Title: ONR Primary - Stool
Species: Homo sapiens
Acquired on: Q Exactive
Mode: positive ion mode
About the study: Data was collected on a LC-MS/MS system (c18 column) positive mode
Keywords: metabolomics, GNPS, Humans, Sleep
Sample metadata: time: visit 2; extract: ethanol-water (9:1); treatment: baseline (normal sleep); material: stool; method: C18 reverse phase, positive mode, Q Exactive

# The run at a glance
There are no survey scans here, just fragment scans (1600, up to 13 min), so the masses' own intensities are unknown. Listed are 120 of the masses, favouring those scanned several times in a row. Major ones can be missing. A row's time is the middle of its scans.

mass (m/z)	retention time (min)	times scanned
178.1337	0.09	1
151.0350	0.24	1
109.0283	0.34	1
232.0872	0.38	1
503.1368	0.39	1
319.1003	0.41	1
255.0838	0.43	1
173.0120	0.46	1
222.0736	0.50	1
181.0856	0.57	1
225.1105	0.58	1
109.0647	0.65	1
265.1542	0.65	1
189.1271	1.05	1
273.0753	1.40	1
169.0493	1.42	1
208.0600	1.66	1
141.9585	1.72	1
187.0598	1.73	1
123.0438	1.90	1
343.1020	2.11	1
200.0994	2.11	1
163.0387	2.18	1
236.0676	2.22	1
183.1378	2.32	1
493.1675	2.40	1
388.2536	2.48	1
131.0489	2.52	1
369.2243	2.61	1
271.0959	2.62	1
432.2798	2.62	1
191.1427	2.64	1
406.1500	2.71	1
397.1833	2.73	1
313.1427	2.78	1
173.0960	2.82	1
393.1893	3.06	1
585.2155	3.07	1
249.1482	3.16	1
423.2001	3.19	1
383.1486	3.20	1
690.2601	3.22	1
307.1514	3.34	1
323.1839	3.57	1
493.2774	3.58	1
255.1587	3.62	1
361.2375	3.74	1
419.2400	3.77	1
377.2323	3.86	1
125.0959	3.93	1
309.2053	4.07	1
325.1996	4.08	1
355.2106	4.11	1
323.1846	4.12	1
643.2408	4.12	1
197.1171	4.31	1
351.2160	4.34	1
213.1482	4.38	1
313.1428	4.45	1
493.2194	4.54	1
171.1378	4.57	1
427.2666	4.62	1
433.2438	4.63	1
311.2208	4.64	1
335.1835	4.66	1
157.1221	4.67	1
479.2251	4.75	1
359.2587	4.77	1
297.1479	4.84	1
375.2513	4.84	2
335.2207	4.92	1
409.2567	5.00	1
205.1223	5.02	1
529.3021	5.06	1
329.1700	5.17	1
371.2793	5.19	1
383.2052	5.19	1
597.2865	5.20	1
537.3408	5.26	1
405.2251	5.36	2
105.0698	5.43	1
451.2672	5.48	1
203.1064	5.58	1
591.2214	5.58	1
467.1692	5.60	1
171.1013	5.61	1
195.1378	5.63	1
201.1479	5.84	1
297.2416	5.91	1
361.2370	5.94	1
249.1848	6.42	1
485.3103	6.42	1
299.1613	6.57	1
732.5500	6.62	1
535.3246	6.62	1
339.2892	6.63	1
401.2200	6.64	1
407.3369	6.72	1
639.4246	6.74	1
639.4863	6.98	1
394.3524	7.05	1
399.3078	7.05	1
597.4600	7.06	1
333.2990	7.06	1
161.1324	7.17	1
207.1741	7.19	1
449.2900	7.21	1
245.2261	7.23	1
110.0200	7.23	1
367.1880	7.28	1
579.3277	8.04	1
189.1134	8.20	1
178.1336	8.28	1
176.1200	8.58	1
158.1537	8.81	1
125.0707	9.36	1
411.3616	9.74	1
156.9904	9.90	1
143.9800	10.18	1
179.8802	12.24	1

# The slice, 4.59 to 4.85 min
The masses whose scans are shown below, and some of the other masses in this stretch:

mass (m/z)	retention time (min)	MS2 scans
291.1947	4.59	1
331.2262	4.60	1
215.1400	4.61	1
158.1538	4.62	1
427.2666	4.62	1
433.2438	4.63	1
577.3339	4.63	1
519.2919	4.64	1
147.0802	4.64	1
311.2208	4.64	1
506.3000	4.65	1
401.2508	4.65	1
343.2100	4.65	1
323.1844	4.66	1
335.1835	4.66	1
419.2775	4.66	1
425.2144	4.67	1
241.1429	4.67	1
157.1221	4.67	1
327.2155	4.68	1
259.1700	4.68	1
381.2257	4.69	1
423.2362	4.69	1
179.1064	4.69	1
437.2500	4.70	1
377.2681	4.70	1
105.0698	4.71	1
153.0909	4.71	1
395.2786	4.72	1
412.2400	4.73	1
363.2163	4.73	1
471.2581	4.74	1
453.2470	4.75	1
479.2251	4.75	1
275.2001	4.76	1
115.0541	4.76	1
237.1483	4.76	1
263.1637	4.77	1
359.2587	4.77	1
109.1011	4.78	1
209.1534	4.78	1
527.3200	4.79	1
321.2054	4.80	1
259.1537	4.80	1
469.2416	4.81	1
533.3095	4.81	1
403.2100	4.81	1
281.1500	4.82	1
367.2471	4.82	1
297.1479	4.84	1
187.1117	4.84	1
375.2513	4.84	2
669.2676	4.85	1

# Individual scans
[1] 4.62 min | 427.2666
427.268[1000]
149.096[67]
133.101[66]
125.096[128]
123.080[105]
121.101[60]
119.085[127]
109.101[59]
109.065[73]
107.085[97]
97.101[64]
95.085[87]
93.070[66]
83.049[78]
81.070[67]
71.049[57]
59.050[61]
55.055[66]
Fragments with one fitting formula: 149.096 C10H13O+, 133.101 C10H13+, 125.096 C8H13O+, 123.080 C8H11O+, 121.101 C9H13+, 119.085 C9H11+, 109.101 C8H13+, 109.065 C7H9O+, 107.085 C8H11+, 97.101 C7H13+, 95.085 C7H11+, 93.070 C7H9+, 83.049 C5H7O+, 81.070 C6H9+, 71.049 C4H7O+, 59.050 C3H7O+.

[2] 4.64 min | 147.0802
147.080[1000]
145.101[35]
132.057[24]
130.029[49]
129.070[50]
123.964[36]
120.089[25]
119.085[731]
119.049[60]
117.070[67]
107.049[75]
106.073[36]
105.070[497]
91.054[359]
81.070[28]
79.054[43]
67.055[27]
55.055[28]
Ion formula C10H11O+; adduct and structure open. Likely class: Benzene and substituted derivatives.
Peak formulas, by exact mass: 79.054 = C6H7+; 91.054 = C7H7+; 105.070 = C8H9+; 107.049 = C7H7O+; 117.070 = C9H9+; 119.049 = C8H7O+; 119.085 = C9H11+; 129.070 = C10H9+; 147.080 = C10H11O+ precursor

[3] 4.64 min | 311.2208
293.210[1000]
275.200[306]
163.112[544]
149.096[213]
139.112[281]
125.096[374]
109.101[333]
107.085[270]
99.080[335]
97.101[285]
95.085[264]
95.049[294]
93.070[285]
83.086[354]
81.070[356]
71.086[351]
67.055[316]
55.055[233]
Ion formula C18H31O4+; adduct and structure open.
Peak formulas, by exact mass: 55.055 = C4H7+; 67.055 = C5H7+; 71.086 = C5H11+; 81.070 = C6H9+; 83.086 = C6H11+; 93.070 = C7H9+; 95.049 = C6H7O+; 95.085 = C7H11+; 97.101 = C7H13+; 99.080 = C6H11O+; 107.085 = C8H11+; 109.101 = C8H13+; 125.096 = C8H13O+; 139.112 = C9H15O+; 149.096 = C10H13O+; 163.112 = C11H15O+; 275.200 = C18H27O2+; 293.210 = C18H29O3+

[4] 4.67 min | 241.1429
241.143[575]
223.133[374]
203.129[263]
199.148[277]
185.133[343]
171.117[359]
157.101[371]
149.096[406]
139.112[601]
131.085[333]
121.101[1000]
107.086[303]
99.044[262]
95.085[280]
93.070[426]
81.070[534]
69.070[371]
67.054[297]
Ion formula C13H21O4+; adduct and structure open.
Peak formulas, by exact mass: 67.054 = C5H7+; 69.070 = C5H9+; 81.070 = C6H9+; 93.070 = C7H9+; 95.085 = C7H11+; 99.044 = C5H7O2+; 107.086 = C8H11+; 121.101 = C9H13+; 131.085 = C10H11+; 139.112 = C9H15O+; 149.096 = C10H13O+; 157.101 = C12H13+; 223.133 = C13H19O3+; 241.143 = C13H21O4+ precursor

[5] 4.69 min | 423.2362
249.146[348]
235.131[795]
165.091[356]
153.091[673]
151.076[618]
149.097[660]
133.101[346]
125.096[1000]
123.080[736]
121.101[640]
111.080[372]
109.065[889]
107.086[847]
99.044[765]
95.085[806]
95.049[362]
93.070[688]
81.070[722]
Fragments with one fitting formula: 165.091 C10H13O2+, 149.097 C10H13O+, 133.101 C10H13+, 125.096 C8H13O+, 123.080 C8H11O+, 121.101 C9H13+, 111.080 C7H11O+, 109.065 C7H9O+, 107.086 C8H11+, 99.044 C5H7O2+, 95.085 C7H11+, 95.049 C6H7O+, 93.070 C7H9+, 81.070 C6H9+. Ranked ion formulas (unconfirmed): C23H35O7+, score 0.16.

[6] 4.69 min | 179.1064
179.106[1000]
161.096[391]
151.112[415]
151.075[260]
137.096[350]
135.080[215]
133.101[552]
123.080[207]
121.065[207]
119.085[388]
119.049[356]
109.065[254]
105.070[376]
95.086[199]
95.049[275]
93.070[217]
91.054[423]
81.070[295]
Ion formula C11H15O2+; adduct and structure open.
Peak formulas, by exact mass: 81.070 = C6H9+; 91.054 = C7H7+; 93.070 = C7H9+; 95.049 = C6H7O+; 95.086 = C7H11+; 105.070 = C8H9+; 109.065 = C7H9O+; 119.049 = C8H7O+; 119.085 = C9H11+; 121.065 = C8H9O+; 123.080 = C8H11O+; 133.101 = C10H13+; 135.080 = C9H11O+; 137.096 = C9H13O+; 151.075 = C9H11O2+; 151.112 = C10H15O+; 161.096 = C11H13O+; 179.106 = C11H15O2+ precursor

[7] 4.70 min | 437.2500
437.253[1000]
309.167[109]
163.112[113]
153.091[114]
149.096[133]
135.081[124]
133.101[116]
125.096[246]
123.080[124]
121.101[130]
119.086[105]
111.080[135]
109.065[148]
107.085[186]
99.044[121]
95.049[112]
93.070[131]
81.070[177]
Best ion formula, uncertain: C22H38NaO7+. This ion alone may not settle the call.
Peak formulas, by exact mass: 81.070 = C6H9+; 93.070 = C7H9+; 95.049 = C6H7O+; 99.044 = C5H7O2+; 107.085 = C8H11+; 109.065 = C7H9O+; 111.080 = C7H11O+; 119.086 = C9H11+; 121.101 = C9H13+; 123.080 = C8H11O+; 125.096 = C8H13O+; 133.101 = C10H13+; 135.081 = C9H11O+; 149.096 = C10H13O+; 153.091 = C9H13O2+; 163.112 = C11H15O+; 309.167 = C15H26NaO5+; 437.253 = C22H38NaO7+ precursor

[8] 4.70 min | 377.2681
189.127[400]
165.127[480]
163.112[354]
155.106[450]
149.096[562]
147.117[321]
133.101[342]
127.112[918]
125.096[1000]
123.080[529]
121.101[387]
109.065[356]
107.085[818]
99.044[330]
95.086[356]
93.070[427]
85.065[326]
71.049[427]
Best ion formula, uncertain: C23H37O4+. This ion alone may not settle the call.
Peak formulas, by exact mass: 71.049 = C4H7O+; 85.065 = C5H9O+; 93.070 = C7H9+; 95.086 = C7H11+; 99.044 = C5H7O2+; 107.085 = C8H11+; 109.065 = C7H9O+; 121.101 = C9H13+; 123.080 = C8H11O+; 125.096 = C8H13O+; 127.112 = C8H15O+; 133.101 = C10H13+; 147.117 = C11H15+; 149.096 = C10H13O+; 155.106 = C9H15O2+; 163.112 = C11H15O+; 165.127 = C11H17O+; 189.127 = C13H17O+

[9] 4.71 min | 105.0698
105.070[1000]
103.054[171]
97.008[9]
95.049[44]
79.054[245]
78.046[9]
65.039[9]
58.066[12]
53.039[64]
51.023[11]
Ion formula C8H9+; adduct and structure open.
Peak formulas, by exact mass: 51.023 = C4H3+; 53.039 = C4H5+; 79.054 = C6H7+; 105.070 = C8H9+ precursor

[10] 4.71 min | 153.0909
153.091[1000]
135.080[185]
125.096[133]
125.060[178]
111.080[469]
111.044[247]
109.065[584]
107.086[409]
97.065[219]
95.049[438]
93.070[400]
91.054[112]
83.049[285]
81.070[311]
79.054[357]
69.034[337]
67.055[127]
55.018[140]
Ion formula C9H13O2+; adduct and structure open.
Peak formulas, by exact mass: 55.018 = C3H3O+; 67.055 = C5H7+; 69.034 = C4H5O+; 79.054 = C6H7+; 81.070 = C6H9+; 83.049 = C5H7O+; 91.054 = C7H7+; 93.070 = C7H9+; 95.049 = C6H7O+; 97.065 = C6H9O+; 107.086 = C8H11+; 109.065 = C7H9O+; 111.044 = C6H7O2+; 111.080 = C7H11O+; 125.060 = C7H9O2+; 125.096 = C8H13O+; 135.080 = C9H11O+; 153.091 = C9H13O2+ precursor

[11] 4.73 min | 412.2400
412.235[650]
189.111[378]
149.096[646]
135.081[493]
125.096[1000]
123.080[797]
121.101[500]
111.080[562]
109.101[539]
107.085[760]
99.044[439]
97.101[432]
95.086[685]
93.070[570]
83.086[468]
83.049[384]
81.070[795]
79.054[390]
Fragments with one fitting formula: 149.096 C10H13O+, 135.081 C9H11O+, 125.096 C8H13O+, 123.080 C8H11O+, 121.101 C9H13+, 111.080 C7H11O+, 109.101 C8H13+, 107.085 C8H11+, 99.044 C5H7O2+, 97.101 C7H13+, 95.086 C7H11+, 93.070 C7H9+, 83.086 C6H11+, 83.049 C5H7O+, 81.070 C6H9+, 79.054 C6H7+.

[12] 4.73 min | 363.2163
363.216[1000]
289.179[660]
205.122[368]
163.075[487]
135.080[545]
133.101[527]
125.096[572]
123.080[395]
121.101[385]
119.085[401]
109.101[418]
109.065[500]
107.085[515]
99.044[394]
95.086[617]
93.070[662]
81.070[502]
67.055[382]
Best ion formula, uncertain: C21H31O5+.
Peak formulas, by exact mass: 67.055 = C5H7+; 81.070 = C6H9+; 93.070 = C7H9+; 95.086 = C7H11+; 99.044 = C5H7O2+; 107.085 = C8H11+; 109.065 = C7H9O+; 109.101 = C8H13+; 119.085 = C9H11+; 121.101 = C9H13+; 123.080 = C8H11O+; 125.096 = C8H13O+; 133.101 = C10H13+; 135.080 = C9H11O+; 163.075 = C10H11O2+; 205.122 = C13H17O2+; 289.179 = C18H25O3+; 363.216 = C21H31O5+ precursor

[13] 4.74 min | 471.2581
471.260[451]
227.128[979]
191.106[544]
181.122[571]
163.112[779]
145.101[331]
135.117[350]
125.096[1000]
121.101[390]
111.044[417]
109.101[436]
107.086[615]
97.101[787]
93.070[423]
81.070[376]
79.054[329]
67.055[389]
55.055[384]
C24H39O9+; most likely C24H38O9 as [M+H]+. No structure assigned.
Peak formulas, by exact mass: 55.055 = C4H7+; 67.055 = C5H7+; 79.054 = C6H7+; 81.070 = C6H9+; 93.070 = C7H9+; 97.101 = C7H13+; 107.086 = C8H11+; 109.101 = C8H13+; 111.044 = C6H7O2+; 121.101 = C9H13+; 125.096 = C8H13O+; 135.117 = C10H15+; 145.101 = C11H13+; 163.112 = C11H15O+; 181.122 = C11H17O2+; 191.106 = C12H15O2+; 227.128 = C12H19O4+; 471.260 = C24H39O9+ precursor

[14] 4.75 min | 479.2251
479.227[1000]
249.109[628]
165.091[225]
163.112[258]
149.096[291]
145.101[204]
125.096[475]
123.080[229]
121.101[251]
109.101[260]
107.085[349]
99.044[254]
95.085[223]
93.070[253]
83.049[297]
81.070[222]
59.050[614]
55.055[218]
C23H36NaO9+; most likely C23H36O9 as [M+Na]+. No structure assigned. A better scan would help confirm this.
Peak formulas, by exact mass: 55.055 = C4H7+; 59.050 = C3H7O+; 81.070 = C6H9+; 83.049 = C5H7O+; 93.070 = C7H9+; 95.085 = C7H11+; 99.044 = C5H7O2+; 107.085 = C8H11+; 109.101 = C8H13+; 121.101 = C9H13+; 123.080 = C8H11O+; 125.096 = C8H13O+; 145.101 = C11H13+; 149.096 = C10H13O+; 163.112 = C11H15O+; 165.091 = C10H13O2+; 249.109 = C12H18NaO4+; 479.227 = C23H36NaO9+ precursor

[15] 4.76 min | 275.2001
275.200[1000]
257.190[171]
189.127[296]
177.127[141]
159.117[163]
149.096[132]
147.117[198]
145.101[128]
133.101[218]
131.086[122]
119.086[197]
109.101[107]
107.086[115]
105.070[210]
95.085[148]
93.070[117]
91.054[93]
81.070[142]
Ion formula C18H27O2+; adduct and structure open.
Peak formulas, by exact mass: 81.070 = C6H9+; 91.054 = C7H7+; 93.070 = C7H9+; 95.085 = C7H11+; 105.070 = C8H9+; 107.086 = C8H11+; 109.101 = C8H13+; 119.086 = C9H11+; 131.086 = C10H11+; 133.101 = C10H13+; 145.101 = C11H13+; 147.117 = C11H15+; 149.096 = C10H13O+; 159.117 = C12H15+; 177.127 = C12H17O+; 189.127 = C13H17O+; 257.190 = C18H25O+; 275.200 = C18H27O2+ precursor

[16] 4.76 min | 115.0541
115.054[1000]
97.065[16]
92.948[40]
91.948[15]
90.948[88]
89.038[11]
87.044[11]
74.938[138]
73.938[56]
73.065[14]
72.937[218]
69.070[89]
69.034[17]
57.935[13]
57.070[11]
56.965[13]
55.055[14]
Ion formula C9H7+; adduct and structure open. This ion alone may not settle the call.

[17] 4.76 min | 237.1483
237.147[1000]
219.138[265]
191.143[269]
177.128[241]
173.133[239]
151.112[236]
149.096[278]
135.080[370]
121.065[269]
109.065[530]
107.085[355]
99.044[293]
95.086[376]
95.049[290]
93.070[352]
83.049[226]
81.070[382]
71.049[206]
Ion formula C14H21O3+; adduct and structure open.
Peak formulas, by exact mass: 71.049 = C4H7O+; 81.070 = C6H9+; 83.049 = C5H7O+; 93.070 = C7H9+; 95.049 = C6H7O+; 95.086 = C7H11+; 99.044 = C5H7O2+; 107.085 = C8H11+; 109.065 = C7H9O+; 121.065 = C8H9O+; 135.080 = C9H11O+; 149.096 = C10H13O+; 151.112 = C10H15O+; 173.133 = C13H17+; 177.128 = C12H17O+; 191.143 = C13H19O+; 219.138 = C14H19O2+; 237.147 = C14H21O3+ precursor

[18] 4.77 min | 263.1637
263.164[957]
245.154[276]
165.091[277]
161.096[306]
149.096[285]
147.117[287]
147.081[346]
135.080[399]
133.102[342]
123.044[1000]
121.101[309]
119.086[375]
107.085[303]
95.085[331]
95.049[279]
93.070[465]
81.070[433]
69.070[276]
Ion formula C16H23O3+; adduct and structure open.
Peak formulas, by exact mass: 69.070 = C5H9+; 81.070 = C6H9+; 93.070 = C7H9+; 95.049 = C6H7O+; 95.085 = C7H11+; 107.085 = C8H11+; 119.086 = C9H11+; 121.101 = C9H13+; 123.044 = C7H7O2+; 133.102 = C10H13+; 135.080 = C9H11O+; 147.081 = C10H11O+; 147.117 = C11H15+; 149.096 = C10H13O+; 161.096 = C11H13O+; 165.091 = C10H13O2+; 245.154 = C16H21O2+; 263.164 = C16H23O3+ precursor

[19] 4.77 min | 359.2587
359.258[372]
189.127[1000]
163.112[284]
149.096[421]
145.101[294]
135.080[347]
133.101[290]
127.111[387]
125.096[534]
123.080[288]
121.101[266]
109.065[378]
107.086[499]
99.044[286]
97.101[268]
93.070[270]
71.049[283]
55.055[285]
Best ion formula, uncertain: C23H35O3+.
Peak formulas, by exact mass: 55.055 = C4H7+; 71.049 = C4H7O+; 93.070 = C7H9+; 97.101 = C7H13+; 99.044 = C5H7O2+; 107.086 = C8H11+; 109.065 = C7H9O+; 121.101 = C9H13+; 123.080 = C8H11O+; 125.096 = C8H13O+; 127.111 = C8H15O+; 133.101 = C10H13+; 135.080 = C9H11O+; 145.101 = C11H13+; 149.096 = C10H13O+; 163.112 = C11H15O+; 189.127 = C13H17O+; 359.258 = C23H35O3+ precursor

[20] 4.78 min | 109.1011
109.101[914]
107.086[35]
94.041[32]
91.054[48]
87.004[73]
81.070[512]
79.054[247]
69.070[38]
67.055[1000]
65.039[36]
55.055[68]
Ion formula C8H13+; adduct and structure open.
Peak formulas, by exact mass: 55.055 = C4H7+; 67.055 = C5H7+; 79.054 = C6H7+; 81.070 = C6H9+; 109.101 = C8H13+ precursor

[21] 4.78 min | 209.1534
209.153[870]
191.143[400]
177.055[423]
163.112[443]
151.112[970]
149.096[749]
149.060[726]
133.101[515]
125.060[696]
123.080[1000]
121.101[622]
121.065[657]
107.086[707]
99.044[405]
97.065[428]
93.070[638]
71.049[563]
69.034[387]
Ion formula C13H21O2+; adduct and structure open.
Peak formulas, by exact mass: 69.034 = C4H5O+; 71.049 = C4H7O+; 93.070 = C7H9+; 97.065 = C6H9O+; 99.044 = C5H7O2+; 107.086 = C8H11+; 121.065 = C8H9O+; 121.101 = C9H13+; 123.080 = C8H11O+; 125.060 = C7H9O2+; 133.101 = C10H13+; 149.096 = C10H13O+; 151.112 = C10H15O+; 163.112 = C11H15O+; 191.143 = C13H19O+; 209.153 = C13H21O2+ precursor

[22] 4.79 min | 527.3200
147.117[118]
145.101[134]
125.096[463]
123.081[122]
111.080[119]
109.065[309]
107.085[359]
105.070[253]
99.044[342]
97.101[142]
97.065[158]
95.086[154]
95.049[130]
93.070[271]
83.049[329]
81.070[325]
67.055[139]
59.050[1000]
Best ion formula, uncertain: C28H47O9+.
Peak formulas, by exact mass: 59.050 = C3H7O+; 67.055 = C5H7+; 81.070 = C6H9+; 83.049 = C5H7O+; 93.070 = C7H9+; 95.049 = C6H7O+; 95.086 = C7H11+; 97.065 = C6H9O+; 97.101 = C7H13+; 99.044 = C5H7O2+; 105.070 = C8H9+; 107.085 = C8H11+; 109.065 = C7H9O+; 111.080 = C7H11O+; 123.081 = C8H11O+; 125.096 = C8H13O+; 145.101 = C11H13+; 147.117 = C11H15+

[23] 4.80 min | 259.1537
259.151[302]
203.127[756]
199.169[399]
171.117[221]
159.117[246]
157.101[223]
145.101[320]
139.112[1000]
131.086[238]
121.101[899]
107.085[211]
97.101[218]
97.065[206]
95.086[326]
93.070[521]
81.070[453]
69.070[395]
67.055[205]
Ion formula C13H23O5+; adduct and structure open.
Peak formulas, by exact mass: 67.055 = C5H7+; 69.070 = C5H9+; 81.070 = C6H9+; 93.070 = C7H9+; 95.086 = C7H11+; 97.065 = C6H9O+; 97.101 = C7H13+; 107.085 = C8H11+; 121.101 = C9H13+; 131.086 = C10H11+; 139.112 = C9H15O+; 145.101 = C11H13+; 157.101 = C12H13+; 159.117 = C12H15+; 203.127 = C10H19O4+; 259.151 = C13H23O5+ precursor

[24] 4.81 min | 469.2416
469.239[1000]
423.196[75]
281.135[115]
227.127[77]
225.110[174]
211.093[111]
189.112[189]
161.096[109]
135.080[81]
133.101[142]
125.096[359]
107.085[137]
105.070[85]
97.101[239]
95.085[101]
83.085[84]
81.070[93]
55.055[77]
Fragments with one fitting formula: 161.096 C11H13O+, 135.080 C9H11O+, 133.101 C10H13+, 125.096 C8H13O+, 107.085 C8H11+, 105.070 C8H9+, 97.101 C7H13+, 95.085 C7H11+, 83.085 C6H11+, 81.070 C6H9+, 55.055 C4H7+.

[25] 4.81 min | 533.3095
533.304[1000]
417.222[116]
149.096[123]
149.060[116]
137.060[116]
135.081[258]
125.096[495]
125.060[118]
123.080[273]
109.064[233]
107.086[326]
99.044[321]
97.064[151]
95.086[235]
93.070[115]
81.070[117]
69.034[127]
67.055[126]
Ranked ion formulas (unconfirmed): C30H45O8+, score 0.78. Assuming C30H45O8+: assigned product ions: 149.096 C10H13O+, 149.060 C9H9O2+, 137.060 C8H9O2+, 135.081 C9H11O+, 125.096 C8H13O+, 125.060 C7H9O2+, 123.080 C8H11O+, 109.064 C7H9O+, 107.086 C8H11+, 99.044 C5H7O2+, 97.064 C6H9O+, 95.086 C7H11+, 93.070 C7H9+, 81.070 C6H9+, 69.034 C4H5O+, 67.055 C5H7+.

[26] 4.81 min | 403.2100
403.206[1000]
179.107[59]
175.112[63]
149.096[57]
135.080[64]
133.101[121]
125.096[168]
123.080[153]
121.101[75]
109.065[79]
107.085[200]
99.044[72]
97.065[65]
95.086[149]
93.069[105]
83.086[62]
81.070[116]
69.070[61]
Fragments with one fitting formula: 149.096 C10H13O+, 135.080 C9H11O+, 133.101 C10H13+, 125.096 C8H13O+, 123.080 C8H11O+, 121.101 C9H13+, 109.065 C7H9O+, 107.085 C8H11+, 99.044 C5H7O2+, 97.065 C6H9O+, 95.086 C7H11+, 93.069 C7H9+, 83.086 C6H11+, 81.070 C6H9+, 69.070 C5H9+. Ranked ion formulas (unconfirmed): C23H31O6+, score 0.24. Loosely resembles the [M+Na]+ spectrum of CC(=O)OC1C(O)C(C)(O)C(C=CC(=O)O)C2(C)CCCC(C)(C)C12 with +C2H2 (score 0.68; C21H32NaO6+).

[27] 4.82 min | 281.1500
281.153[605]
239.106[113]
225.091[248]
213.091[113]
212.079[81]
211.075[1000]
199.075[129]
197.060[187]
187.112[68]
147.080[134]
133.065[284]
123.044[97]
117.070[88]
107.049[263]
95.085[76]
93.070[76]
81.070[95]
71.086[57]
Fragments with one fitting formula: 123.044 C7H7O2+, 117.070 C9H9+, 107.049 C7H7O+, 95.085 C7H11+, 93.070 C7H9+, 81.070 C6H9+, 71.086 C5H11+.

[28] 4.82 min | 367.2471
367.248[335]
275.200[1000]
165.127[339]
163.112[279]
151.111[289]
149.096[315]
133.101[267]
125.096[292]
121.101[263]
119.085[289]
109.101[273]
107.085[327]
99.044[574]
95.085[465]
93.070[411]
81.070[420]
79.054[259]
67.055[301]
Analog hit: FA 18:2;O3 | [M+H-H2O]+ | delta +56.0262 | +C3H4O. Ion formula C21H35O5+. The formula is firmer than the structure.
Peak formulas, by exact mass: 67.055 = C5H7+; 79.054 = C6H7+; 81.070 = C6H9+; 93.070 = C7H9+; 95.085 = C7H11+; 107.085 = C8H11+; 109.101 = C8H13+; 119.085 = C9H11+; 121.101 = C9H13+; 125.096 = C8H13O+; 133.101 = C10H13+; 149.096 = C10H13O+; 151.111 = C10H15O+; 163.112 = C11H15O+; 165.127 = C11H17O+; 275.200 = C18H27O2+; 367.248 = C21H35O5+ precursor

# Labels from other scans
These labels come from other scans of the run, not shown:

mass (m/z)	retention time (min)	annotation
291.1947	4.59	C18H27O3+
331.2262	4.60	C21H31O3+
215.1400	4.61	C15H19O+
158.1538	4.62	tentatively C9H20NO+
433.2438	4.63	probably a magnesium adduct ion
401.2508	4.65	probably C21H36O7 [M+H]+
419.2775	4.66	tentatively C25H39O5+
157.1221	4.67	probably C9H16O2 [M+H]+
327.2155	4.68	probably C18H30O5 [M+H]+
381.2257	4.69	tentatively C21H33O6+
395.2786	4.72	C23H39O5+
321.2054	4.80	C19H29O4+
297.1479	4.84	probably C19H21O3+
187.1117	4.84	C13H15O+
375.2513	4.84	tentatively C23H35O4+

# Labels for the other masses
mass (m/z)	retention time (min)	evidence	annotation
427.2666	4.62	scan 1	no label
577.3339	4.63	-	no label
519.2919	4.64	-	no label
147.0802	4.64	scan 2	C10H11O+
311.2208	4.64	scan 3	C18H31O4+
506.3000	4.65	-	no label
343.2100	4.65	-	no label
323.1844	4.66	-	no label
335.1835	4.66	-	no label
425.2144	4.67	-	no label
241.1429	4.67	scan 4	C13H21O4+
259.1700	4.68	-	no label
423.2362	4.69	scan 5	no label
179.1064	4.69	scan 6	C11H15O2+
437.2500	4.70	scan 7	tentatively C22H38NaO7+
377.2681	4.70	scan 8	tentatively C23H37O4+
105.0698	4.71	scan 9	C8H9+
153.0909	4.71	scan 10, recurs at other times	C9H13O2+ (perhaps background, or a peak's tail)
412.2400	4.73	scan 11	no label
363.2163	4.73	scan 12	tentatively C21H31O5+
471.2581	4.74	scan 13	probably C24H38O9 [M+H]+
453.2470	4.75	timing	probably [M+H-H2O]+ of the molecule that gives 471.2581 (C24H38O9)
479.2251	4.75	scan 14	probably C23H36O9 [M+Na]+
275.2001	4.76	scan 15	C18H27O2+
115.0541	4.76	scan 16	probably C9H7+
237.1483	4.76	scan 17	C14H21O3+
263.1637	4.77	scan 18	C16H23O3+
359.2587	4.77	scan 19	tentatively C23H35O3+
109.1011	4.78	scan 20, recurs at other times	C8H13+ (perhaps background, or a peak's tail)
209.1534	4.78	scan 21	C13H21O2+
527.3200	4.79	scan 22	tentatively C28H47O9+
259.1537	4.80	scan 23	C13H23O5+
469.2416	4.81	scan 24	no label
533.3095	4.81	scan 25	no label
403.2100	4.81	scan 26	no label
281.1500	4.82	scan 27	no label
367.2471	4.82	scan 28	C21H35O5+
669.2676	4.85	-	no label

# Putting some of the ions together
- At 4.74 min, 2 masses probably come from one molecule, C24H38O9: 471.2581 [M+H]+ and 453.2470 [M+H-H2O]+.